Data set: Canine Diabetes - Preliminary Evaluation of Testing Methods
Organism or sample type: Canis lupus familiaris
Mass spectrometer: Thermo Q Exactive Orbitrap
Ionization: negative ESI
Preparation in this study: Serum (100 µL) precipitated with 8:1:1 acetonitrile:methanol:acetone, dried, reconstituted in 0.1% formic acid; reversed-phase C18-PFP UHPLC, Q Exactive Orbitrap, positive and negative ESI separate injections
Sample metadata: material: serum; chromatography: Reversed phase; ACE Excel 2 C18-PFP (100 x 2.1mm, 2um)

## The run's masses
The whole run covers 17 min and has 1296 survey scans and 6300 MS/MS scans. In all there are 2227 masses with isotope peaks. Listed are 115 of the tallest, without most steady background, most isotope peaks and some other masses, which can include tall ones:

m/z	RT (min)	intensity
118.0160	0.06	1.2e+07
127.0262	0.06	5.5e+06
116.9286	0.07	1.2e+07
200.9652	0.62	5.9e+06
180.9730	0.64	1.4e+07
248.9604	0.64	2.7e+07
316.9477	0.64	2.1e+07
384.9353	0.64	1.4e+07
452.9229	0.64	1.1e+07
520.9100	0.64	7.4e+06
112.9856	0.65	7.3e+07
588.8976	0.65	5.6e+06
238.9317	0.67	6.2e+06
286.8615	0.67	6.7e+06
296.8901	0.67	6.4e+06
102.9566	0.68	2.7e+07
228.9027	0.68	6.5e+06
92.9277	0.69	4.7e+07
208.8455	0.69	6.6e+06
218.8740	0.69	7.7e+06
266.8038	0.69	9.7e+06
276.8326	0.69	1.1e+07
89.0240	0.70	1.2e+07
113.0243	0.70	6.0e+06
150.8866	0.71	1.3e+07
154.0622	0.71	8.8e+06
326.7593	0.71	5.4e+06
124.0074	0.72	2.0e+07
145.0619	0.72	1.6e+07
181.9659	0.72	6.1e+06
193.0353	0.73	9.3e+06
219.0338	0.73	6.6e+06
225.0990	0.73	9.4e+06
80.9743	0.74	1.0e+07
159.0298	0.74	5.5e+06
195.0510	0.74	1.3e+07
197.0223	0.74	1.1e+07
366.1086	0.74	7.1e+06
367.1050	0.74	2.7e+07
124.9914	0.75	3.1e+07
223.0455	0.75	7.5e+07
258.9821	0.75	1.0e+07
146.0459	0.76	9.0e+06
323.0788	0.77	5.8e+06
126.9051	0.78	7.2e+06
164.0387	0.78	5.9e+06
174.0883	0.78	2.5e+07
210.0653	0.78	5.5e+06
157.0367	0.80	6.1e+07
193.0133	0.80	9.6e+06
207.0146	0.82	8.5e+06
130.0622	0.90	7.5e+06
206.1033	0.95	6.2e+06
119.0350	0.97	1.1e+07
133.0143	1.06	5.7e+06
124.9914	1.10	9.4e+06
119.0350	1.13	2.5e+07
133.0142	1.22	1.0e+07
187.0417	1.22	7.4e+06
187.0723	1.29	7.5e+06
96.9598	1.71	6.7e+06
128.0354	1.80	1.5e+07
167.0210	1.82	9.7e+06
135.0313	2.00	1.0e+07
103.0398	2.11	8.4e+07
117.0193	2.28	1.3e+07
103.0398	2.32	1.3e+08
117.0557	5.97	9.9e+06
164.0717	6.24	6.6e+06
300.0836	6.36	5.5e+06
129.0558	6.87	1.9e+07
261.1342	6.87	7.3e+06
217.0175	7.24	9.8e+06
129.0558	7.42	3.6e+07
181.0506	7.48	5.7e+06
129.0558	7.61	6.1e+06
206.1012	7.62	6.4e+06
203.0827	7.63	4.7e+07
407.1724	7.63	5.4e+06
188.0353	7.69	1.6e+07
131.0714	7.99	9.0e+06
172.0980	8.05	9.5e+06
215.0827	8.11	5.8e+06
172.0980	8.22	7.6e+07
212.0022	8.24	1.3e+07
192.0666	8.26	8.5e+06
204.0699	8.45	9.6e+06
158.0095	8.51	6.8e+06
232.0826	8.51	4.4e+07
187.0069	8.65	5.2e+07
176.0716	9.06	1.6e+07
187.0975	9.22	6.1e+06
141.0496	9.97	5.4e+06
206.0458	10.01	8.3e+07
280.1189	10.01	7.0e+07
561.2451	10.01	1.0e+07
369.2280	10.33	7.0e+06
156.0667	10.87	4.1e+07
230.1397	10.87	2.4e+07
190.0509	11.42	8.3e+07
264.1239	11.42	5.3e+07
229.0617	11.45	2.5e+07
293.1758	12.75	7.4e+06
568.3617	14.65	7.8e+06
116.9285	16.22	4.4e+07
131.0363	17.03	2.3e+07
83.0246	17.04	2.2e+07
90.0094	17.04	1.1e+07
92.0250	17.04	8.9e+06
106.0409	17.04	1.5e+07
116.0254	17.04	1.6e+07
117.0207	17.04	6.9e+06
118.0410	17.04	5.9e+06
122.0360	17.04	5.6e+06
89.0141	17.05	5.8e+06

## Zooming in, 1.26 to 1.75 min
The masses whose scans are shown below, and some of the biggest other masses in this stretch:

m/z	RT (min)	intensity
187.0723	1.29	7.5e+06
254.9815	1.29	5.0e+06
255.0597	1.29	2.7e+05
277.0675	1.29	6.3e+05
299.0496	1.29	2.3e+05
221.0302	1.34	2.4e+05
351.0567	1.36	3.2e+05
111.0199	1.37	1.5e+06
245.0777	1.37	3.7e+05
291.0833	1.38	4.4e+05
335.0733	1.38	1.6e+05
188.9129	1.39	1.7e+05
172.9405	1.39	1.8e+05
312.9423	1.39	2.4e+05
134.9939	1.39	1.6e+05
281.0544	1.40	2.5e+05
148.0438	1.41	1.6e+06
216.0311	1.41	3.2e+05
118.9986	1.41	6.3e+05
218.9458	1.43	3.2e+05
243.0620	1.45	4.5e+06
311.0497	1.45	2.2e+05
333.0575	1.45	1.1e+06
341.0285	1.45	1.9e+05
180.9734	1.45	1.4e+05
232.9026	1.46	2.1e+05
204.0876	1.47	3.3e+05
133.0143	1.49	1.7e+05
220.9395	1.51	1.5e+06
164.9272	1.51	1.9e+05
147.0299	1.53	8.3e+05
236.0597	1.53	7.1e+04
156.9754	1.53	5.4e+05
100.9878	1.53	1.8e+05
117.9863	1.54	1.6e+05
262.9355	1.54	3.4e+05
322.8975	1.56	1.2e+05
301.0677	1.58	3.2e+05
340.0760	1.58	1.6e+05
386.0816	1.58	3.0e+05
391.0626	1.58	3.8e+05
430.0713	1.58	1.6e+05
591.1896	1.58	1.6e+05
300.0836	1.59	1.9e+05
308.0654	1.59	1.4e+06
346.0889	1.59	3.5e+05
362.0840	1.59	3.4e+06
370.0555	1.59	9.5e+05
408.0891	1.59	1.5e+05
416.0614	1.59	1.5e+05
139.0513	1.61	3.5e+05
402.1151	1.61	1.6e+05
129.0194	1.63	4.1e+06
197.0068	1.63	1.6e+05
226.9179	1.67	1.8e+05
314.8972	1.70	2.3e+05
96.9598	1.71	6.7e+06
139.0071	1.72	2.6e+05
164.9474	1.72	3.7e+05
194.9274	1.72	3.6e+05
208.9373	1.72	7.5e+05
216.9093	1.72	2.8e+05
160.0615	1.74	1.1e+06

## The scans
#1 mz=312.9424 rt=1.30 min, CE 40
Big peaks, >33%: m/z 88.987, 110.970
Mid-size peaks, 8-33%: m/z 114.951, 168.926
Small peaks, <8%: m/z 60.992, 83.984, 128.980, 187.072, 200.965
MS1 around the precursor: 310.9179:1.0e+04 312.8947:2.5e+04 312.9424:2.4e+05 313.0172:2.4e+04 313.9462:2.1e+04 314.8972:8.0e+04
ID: Reads as inorganic or metal-containing ion.

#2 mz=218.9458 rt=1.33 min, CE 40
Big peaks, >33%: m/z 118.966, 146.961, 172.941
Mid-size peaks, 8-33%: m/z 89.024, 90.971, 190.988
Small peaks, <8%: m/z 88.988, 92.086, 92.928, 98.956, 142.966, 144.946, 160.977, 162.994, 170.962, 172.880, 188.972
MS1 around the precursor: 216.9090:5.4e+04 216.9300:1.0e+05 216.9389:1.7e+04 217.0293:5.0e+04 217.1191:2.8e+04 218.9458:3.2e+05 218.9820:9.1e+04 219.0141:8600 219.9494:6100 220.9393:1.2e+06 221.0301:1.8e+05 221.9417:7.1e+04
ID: Reads as inorganic or metal-containing ion.

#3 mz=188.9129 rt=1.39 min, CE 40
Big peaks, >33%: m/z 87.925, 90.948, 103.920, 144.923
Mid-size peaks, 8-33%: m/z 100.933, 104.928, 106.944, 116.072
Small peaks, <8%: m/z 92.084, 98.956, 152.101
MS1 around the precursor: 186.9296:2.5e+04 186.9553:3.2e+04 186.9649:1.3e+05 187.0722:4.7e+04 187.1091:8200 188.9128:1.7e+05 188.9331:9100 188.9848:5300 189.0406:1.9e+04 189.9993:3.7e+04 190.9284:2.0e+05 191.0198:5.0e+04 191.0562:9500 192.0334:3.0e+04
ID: Reads as inorganic or metal-containing ion.

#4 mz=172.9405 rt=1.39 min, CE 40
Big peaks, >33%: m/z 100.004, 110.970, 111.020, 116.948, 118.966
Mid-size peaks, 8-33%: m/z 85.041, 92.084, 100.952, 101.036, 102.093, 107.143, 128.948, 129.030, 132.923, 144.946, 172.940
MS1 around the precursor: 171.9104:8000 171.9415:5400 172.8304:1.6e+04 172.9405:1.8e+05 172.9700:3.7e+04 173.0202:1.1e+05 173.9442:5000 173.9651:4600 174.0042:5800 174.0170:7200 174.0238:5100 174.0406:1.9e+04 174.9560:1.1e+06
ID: Reads as inorganic or metal-containing ion. This scan alone may not settle the call.

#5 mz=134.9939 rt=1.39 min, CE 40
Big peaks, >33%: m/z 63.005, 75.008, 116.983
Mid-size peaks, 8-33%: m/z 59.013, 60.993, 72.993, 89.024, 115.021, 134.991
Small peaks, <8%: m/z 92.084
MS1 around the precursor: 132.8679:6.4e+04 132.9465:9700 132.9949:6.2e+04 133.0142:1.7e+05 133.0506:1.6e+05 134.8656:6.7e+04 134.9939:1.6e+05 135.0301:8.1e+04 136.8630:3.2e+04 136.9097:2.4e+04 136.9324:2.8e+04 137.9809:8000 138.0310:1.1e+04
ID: Tentative composition C3H3O6-.
Assigned peaks: m/z 60.993 CHO3- (loss of C2H2O3); m/z 72.993 C2HO3- (loss of CH2O3); m/z 116.983 C3HO5- (loss of H2O)

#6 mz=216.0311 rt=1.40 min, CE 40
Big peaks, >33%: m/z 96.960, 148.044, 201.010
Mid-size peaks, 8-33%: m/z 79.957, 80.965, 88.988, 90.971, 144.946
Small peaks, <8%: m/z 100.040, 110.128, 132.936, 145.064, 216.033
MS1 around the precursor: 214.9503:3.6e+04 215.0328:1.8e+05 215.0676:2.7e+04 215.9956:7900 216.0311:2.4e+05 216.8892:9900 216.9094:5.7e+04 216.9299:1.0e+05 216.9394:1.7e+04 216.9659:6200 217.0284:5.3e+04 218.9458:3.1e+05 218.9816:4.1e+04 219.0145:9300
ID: Likely formula C5H11NO2S ([M-H+HCOONa]-, ion C6H11NNaO4S-). This ion alone may not settle the call.
Assigned peaks: m/z 80.965 HO3S- (loss of C6H10NNaO); m/z 88.988 C2HO4- (loss of C4H10NNaS); m/z 96.960 HO4S- (loss of C6H10NNa); m/z 100.040 C4H6NO2- (loss of C2H5NaO2S); m/z 148.044 C5H10NO2S- (loss of CHNaO2); m/z 216.033 C6H11NNaO4S- (precursor)

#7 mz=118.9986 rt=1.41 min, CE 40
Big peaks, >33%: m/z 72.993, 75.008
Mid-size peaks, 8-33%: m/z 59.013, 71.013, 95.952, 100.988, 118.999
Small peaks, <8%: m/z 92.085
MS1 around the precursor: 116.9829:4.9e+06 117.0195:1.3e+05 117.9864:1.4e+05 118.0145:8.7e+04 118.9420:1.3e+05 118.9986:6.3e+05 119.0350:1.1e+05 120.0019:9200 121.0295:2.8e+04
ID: Ion formula C3H3O5-; adduct and structure open.
Assigned peaks: m/z 72.993 C2HO3- (loss of CH2O2); m/z 75.008 C2H3O3- (loss of CO2); m/z 100.988 C3HO4- (loss of H2O); m/z 118.999 C3H3O5- (precursor)

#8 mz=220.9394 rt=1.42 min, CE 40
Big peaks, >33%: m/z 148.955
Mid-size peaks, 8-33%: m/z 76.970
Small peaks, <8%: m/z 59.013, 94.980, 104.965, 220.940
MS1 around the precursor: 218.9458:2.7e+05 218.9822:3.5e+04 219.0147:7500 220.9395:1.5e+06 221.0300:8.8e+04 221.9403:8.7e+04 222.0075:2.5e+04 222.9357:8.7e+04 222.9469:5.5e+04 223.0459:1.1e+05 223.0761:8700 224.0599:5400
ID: Reads as inorganic or metal-containing ion.

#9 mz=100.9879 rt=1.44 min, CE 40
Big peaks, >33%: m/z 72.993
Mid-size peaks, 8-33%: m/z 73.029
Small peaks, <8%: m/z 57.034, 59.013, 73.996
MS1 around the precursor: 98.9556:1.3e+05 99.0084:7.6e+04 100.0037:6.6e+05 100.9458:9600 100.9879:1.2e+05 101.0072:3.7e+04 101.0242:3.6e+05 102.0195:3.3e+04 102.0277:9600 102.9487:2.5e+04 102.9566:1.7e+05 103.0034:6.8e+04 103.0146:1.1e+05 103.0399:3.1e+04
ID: Likely formula C3H2O4 ([M-H]-, ion C3HO4-).
Structure candidates, most likely first: 4-hydroxyoxetane-2,3-dione, O=C1OC(O)C1=O as [M-H]- (13%); 2,3-Dioxopropanoic acid, O=CC(=O)C(=O)O as [M-H]- (9%); 2,5,6-trioxatricyclo[2.1.1.01,4]hexan-3-ol, OC1OC23OC12O3 as [M-H]- (6%); formyl 2-oxoacetate, O=COC(=O)C=O as [M-H]- (4%); Tartronic acid, O=C(O)C(O)C(=O)O as [M-H-H2O]- (3%); other (65%)
Assigned peaks: m/z 72.993 C2HO3- (loss of CO)

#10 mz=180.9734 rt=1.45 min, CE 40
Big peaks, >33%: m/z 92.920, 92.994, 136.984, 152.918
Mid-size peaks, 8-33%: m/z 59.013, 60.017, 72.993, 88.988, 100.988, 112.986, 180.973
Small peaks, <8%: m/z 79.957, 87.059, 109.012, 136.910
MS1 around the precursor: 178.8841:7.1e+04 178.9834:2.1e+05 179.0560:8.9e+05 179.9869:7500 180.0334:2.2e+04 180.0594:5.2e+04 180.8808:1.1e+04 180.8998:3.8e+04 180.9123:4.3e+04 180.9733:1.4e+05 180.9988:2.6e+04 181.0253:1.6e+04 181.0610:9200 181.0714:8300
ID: Reads as inorganic or metal-containing ion. The spectrum may be mixed.

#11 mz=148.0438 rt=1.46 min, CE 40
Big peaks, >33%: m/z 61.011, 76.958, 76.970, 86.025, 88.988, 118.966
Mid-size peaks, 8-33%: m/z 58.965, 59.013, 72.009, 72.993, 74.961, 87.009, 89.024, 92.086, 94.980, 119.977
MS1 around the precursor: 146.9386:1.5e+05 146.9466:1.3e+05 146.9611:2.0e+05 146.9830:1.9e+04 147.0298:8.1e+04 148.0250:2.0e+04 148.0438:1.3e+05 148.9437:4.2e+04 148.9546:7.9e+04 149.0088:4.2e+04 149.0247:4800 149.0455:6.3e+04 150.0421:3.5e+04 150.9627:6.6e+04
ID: Appears at about the same time as scan 6, and together they fit one molecule, C5H11NO2S, as [M-H+HCOONa]- there and [M-H]- here. Going by this scan only: Unknown.

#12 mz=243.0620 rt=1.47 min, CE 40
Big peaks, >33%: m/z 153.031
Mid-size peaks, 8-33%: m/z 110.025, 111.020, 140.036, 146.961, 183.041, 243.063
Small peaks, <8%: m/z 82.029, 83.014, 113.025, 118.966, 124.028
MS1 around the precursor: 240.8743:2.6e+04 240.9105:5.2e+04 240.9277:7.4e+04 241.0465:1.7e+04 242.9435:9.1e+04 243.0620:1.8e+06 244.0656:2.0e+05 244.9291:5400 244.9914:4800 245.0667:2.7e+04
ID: Neutral formula C9H12N2O6 ([M-H]-); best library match Pseudouridine, SMILES OCC1OC(c2cnc(O)nc2O)C(O)C1O. Belongs to Nucleosides, nucleotides, and analogues > Nucleoside and nucleotide analogues.
Assigned peaks: m/z 110.025 C5H4NO2- (loss of C4H7NO4); m/z 111.020 C4H3N2O2- (*c1cnc(O)nc1O); m/z 140.036 C6H6NO3- (loss of C3H5NO3); m/z 153.031 C6H5N2O3- (loss of C3H6O3); m/z 183.041 C7H7N2O4- (loss of C2H4O2); m/z 243.063 C9H11N2O6- (precursor)

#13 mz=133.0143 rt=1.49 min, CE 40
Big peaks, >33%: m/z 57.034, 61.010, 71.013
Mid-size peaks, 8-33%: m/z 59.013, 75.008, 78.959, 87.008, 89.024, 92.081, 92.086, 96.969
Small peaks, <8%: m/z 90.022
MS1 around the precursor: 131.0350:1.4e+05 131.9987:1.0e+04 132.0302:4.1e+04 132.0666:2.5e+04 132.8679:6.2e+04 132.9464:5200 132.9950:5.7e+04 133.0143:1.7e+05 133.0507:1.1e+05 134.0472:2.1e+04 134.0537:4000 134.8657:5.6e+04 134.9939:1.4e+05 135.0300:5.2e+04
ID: Ion formula C4H5O5-; adduct and structure open.
Assigned peaks: m/z 59.013 C2H3O2- (loss of C2H2O3); m/z 71.013 C3H3O2- (loss of CH2O3); m/z 75.008 C2H3O3- (loss of C2H2O2); m/z 87.008 C3H3O3- (loss of CH2O2); m/z 89.024 C3H5O3- (loss of CO2)

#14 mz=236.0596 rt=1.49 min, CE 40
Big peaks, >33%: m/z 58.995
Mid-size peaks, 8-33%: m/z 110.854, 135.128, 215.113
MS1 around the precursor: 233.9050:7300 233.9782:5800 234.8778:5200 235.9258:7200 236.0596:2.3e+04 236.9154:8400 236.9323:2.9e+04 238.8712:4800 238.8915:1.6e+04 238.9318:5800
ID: Tentative composition C8H14NO5S-.
Assigned peaks: m/z 58.995 C2H3S- (loss of C6H11NO5)

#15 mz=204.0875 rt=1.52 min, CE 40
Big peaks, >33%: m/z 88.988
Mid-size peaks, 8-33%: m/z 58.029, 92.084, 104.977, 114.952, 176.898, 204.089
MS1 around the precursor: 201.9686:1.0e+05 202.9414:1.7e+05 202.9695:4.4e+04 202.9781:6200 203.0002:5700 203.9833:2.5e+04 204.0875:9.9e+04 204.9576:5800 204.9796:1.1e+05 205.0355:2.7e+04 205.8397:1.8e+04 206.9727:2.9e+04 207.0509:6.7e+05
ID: Tentative composition C8H14NO5-.
Assigned peaks: m/z 58.029 C2H4NO- (loss of C6H10O4); m/z 88.988 C2HO4- (loss of C6H13NO); m/z 204.089 C8H14NO5- (precursor)

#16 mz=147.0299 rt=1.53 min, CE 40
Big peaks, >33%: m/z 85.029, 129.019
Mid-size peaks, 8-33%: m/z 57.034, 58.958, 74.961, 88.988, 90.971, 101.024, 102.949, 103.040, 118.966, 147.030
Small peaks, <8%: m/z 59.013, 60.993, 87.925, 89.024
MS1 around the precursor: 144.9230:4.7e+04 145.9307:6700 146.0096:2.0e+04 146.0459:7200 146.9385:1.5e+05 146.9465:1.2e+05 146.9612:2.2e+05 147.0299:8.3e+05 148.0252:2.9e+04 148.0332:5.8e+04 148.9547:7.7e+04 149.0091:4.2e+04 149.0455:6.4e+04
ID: Ion formula C5H7O5-; adduct and structure open. Likely class: Hydroxy acids and derivatives.
Assigned peaks: m/z 57.034 C3H5O- (loss of C2H2O4); m/z 85.029 C4H5O2- (loss of CH2O3); m/z 88.988 C2HO4- (loss of C3H6O); m/z 101.024 C4H5O3- (loss of CH2O2); m/z 103.040 C4H7O3- (loss of CO2); m/z 129.019 C5H5O4- (loss of H2O); m/z 147.030 C5H7O5- (precursor)

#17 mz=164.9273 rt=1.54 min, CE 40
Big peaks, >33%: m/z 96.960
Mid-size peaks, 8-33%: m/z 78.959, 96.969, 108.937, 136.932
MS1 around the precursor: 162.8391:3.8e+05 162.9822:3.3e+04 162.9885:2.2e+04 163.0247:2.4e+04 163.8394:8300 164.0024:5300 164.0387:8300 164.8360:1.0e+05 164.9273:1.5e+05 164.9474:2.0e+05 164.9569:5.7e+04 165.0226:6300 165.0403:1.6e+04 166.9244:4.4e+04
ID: Reads as inorganic or metal-containing ion. The spectrum may be mixed.

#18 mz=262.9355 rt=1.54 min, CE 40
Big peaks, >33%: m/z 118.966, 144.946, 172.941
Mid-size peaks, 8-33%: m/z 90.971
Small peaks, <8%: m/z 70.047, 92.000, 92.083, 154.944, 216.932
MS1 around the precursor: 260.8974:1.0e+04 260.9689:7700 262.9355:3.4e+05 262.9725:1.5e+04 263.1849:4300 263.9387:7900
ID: Reads as inorganic or metal-containing ion.

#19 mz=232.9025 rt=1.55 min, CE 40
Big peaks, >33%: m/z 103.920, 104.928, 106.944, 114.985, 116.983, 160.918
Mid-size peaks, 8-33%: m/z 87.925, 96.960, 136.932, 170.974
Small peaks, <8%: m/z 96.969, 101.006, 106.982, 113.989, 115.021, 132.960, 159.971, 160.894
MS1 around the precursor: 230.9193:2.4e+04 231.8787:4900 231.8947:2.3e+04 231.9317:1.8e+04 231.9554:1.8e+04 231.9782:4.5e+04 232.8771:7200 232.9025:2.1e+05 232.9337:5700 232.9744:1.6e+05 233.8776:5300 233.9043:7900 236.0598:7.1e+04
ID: Reads as inorganic or metal-containing ion.

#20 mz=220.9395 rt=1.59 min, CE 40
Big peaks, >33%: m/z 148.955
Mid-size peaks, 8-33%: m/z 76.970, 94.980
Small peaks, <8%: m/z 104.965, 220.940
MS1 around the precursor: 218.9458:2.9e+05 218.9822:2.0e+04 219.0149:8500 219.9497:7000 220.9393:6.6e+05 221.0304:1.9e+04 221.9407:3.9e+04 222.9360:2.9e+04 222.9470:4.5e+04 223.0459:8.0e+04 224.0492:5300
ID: Reads as inorganic or metal-containing ion.

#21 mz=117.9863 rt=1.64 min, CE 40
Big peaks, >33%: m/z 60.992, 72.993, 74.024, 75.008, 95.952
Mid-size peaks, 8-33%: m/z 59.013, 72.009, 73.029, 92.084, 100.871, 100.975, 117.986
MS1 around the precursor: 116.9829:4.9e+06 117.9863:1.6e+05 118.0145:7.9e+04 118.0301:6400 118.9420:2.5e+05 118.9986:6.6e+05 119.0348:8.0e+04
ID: Ion formula C3HO5-; adduct and structure open. What was isolated is the M+1 isotope of that ion.

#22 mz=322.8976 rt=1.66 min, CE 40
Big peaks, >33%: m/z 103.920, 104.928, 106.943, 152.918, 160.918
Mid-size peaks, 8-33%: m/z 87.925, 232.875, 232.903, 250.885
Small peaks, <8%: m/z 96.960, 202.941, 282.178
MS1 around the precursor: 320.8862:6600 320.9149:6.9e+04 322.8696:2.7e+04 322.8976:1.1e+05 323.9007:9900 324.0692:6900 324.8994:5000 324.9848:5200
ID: Reads as inorganic or metal-containing ion.

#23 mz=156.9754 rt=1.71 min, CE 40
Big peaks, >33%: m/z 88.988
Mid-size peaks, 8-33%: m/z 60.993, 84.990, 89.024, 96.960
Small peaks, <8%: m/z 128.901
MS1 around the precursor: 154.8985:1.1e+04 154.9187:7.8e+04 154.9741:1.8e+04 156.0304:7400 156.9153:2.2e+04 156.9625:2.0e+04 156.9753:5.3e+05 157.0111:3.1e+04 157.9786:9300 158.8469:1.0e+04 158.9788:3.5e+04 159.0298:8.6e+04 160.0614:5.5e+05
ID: Likely magnesium adduct ion: MgC5H2O3Na-.

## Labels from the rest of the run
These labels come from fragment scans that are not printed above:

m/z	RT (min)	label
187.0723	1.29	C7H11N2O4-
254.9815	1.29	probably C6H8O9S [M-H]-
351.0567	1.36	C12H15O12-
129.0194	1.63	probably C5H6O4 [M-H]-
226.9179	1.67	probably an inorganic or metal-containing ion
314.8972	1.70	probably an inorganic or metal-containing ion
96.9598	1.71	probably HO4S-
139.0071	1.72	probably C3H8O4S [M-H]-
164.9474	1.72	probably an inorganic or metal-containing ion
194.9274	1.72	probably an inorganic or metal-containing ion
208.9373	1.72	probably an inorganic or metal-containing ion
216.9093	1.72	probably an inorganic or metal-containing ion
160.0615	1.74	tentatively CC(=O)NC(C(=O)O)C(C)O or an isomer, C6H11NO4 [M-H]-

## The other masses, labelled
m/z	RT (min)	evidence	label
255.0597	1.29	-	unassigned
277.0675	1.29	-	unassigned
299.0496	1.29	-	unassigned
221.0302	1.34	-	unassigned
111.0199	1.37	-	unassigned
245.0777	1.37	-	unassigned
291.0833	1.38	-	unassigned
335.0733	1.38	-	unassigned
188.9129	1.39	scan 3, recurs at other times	probably an inorganic or metal-containing ion (perhaps background, or a peak's tail)
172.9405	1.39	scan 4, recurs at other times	probably an inorganic or metal-containing ion (perhaps background, or a peak's tail)
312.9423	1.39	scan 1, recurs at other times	probably an inorganic or metal-containing ion (perhaps background, or a peak's tail)
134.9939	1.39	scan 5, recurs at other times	tentatively C3H3O6- (perhaps background, or a peak's tail)
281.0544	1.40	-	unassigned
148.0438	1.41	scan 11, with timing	probably [M-H]- of the molecule that gives 216.0311 (C5H11NO2S)
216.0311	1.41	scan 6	probably C5H11NO2S [M-H+HCOONa]-
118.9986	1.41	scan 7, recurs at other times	C3H3O5- (perhaps background, or a peak's tail)
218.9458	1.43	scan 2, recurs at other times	probably an inorganic or metal-containing ion (perhaps background, or a peak's tail)
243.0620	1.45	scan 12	putatively Pseudouridine, C9H12N2O6 [M-H]-
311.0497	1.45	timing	probably [M-H+HCOONa]- of the molecule that gives 243.0620 (putatively Pseudouridine)
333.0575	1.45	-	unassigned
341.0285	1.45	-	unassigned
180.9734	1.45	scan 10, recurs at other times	probably an inorganic or metal-containing ion (perhaps background, or a peak's tail)
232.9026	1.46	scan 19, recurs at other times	probably an inorganic or metal-containing ion (perhaps background, or a peak's tail)
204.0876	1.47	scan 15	tentatively C8H14NO5-
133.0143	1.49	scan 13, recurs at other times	C4H5O5- (perhaps background, or a peak's tail)
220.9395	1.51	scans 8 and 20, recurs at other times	probably an inorganic or metal-containing ion (perhaps background, or a peak's tail)
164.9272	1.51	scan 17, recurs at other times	probably an inorganic or metal-containing ion (perhaps background, or a peak's tail)
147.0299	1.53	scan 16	C5H7O5-
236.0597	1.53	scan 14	tentatively C8H14NO5S-
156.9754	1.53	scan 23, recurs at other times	probably a magnesium adduct ion (perhaps background, or a peak's tail)
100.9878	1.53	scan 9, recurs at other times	probably C3H2O4 [M-H]- (perhaps background, or a peak's tail)
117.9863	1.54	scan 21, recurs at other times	perhaps an isotope peak of C3HO5- (perhaps background, or a peak's tail)
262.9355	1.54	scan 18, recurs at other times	probably an inorganic or metal-containing ion (perhaps background, or a peak's tail)
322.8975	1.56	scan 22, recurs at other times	probably an inorganic or metal-containing ion (perhaps background, or a peak's tail)
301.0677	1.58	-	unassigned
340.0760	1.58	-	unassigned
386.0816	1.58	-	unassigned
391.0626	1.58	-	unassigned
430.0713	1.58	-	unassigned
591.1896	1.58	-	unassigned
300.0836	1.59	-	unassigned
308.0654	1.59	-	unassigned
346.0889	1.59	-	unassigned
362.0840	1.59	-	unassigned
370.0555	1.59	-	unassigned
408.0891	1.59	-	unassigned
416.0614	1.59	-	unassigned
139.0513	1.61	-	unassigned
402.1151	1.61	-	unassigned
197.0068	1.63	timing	probably [M-H+HCOONa]- of the molecule that gives 129.0194 (C5H6O4)

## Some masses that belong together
- At 1.41 min, 2 masses probably come from one molecule, C5H11NO2S: 216.0311 [M-H+HCOONa]- and 148.0438 [M-H]-.
- At 1.45 min, 2 masses probably come from one molecule, putatively Pseudouridine (C9H12N2O6): 243.0620 [M-H]- and 311.0497 [M-H+HCOONa]-.
- At 1.63 min, 2 masses probably come from one molecule, C5H6O4: 129.0194 [M-H]- and 197.0068 [M-H+HCOONa]-.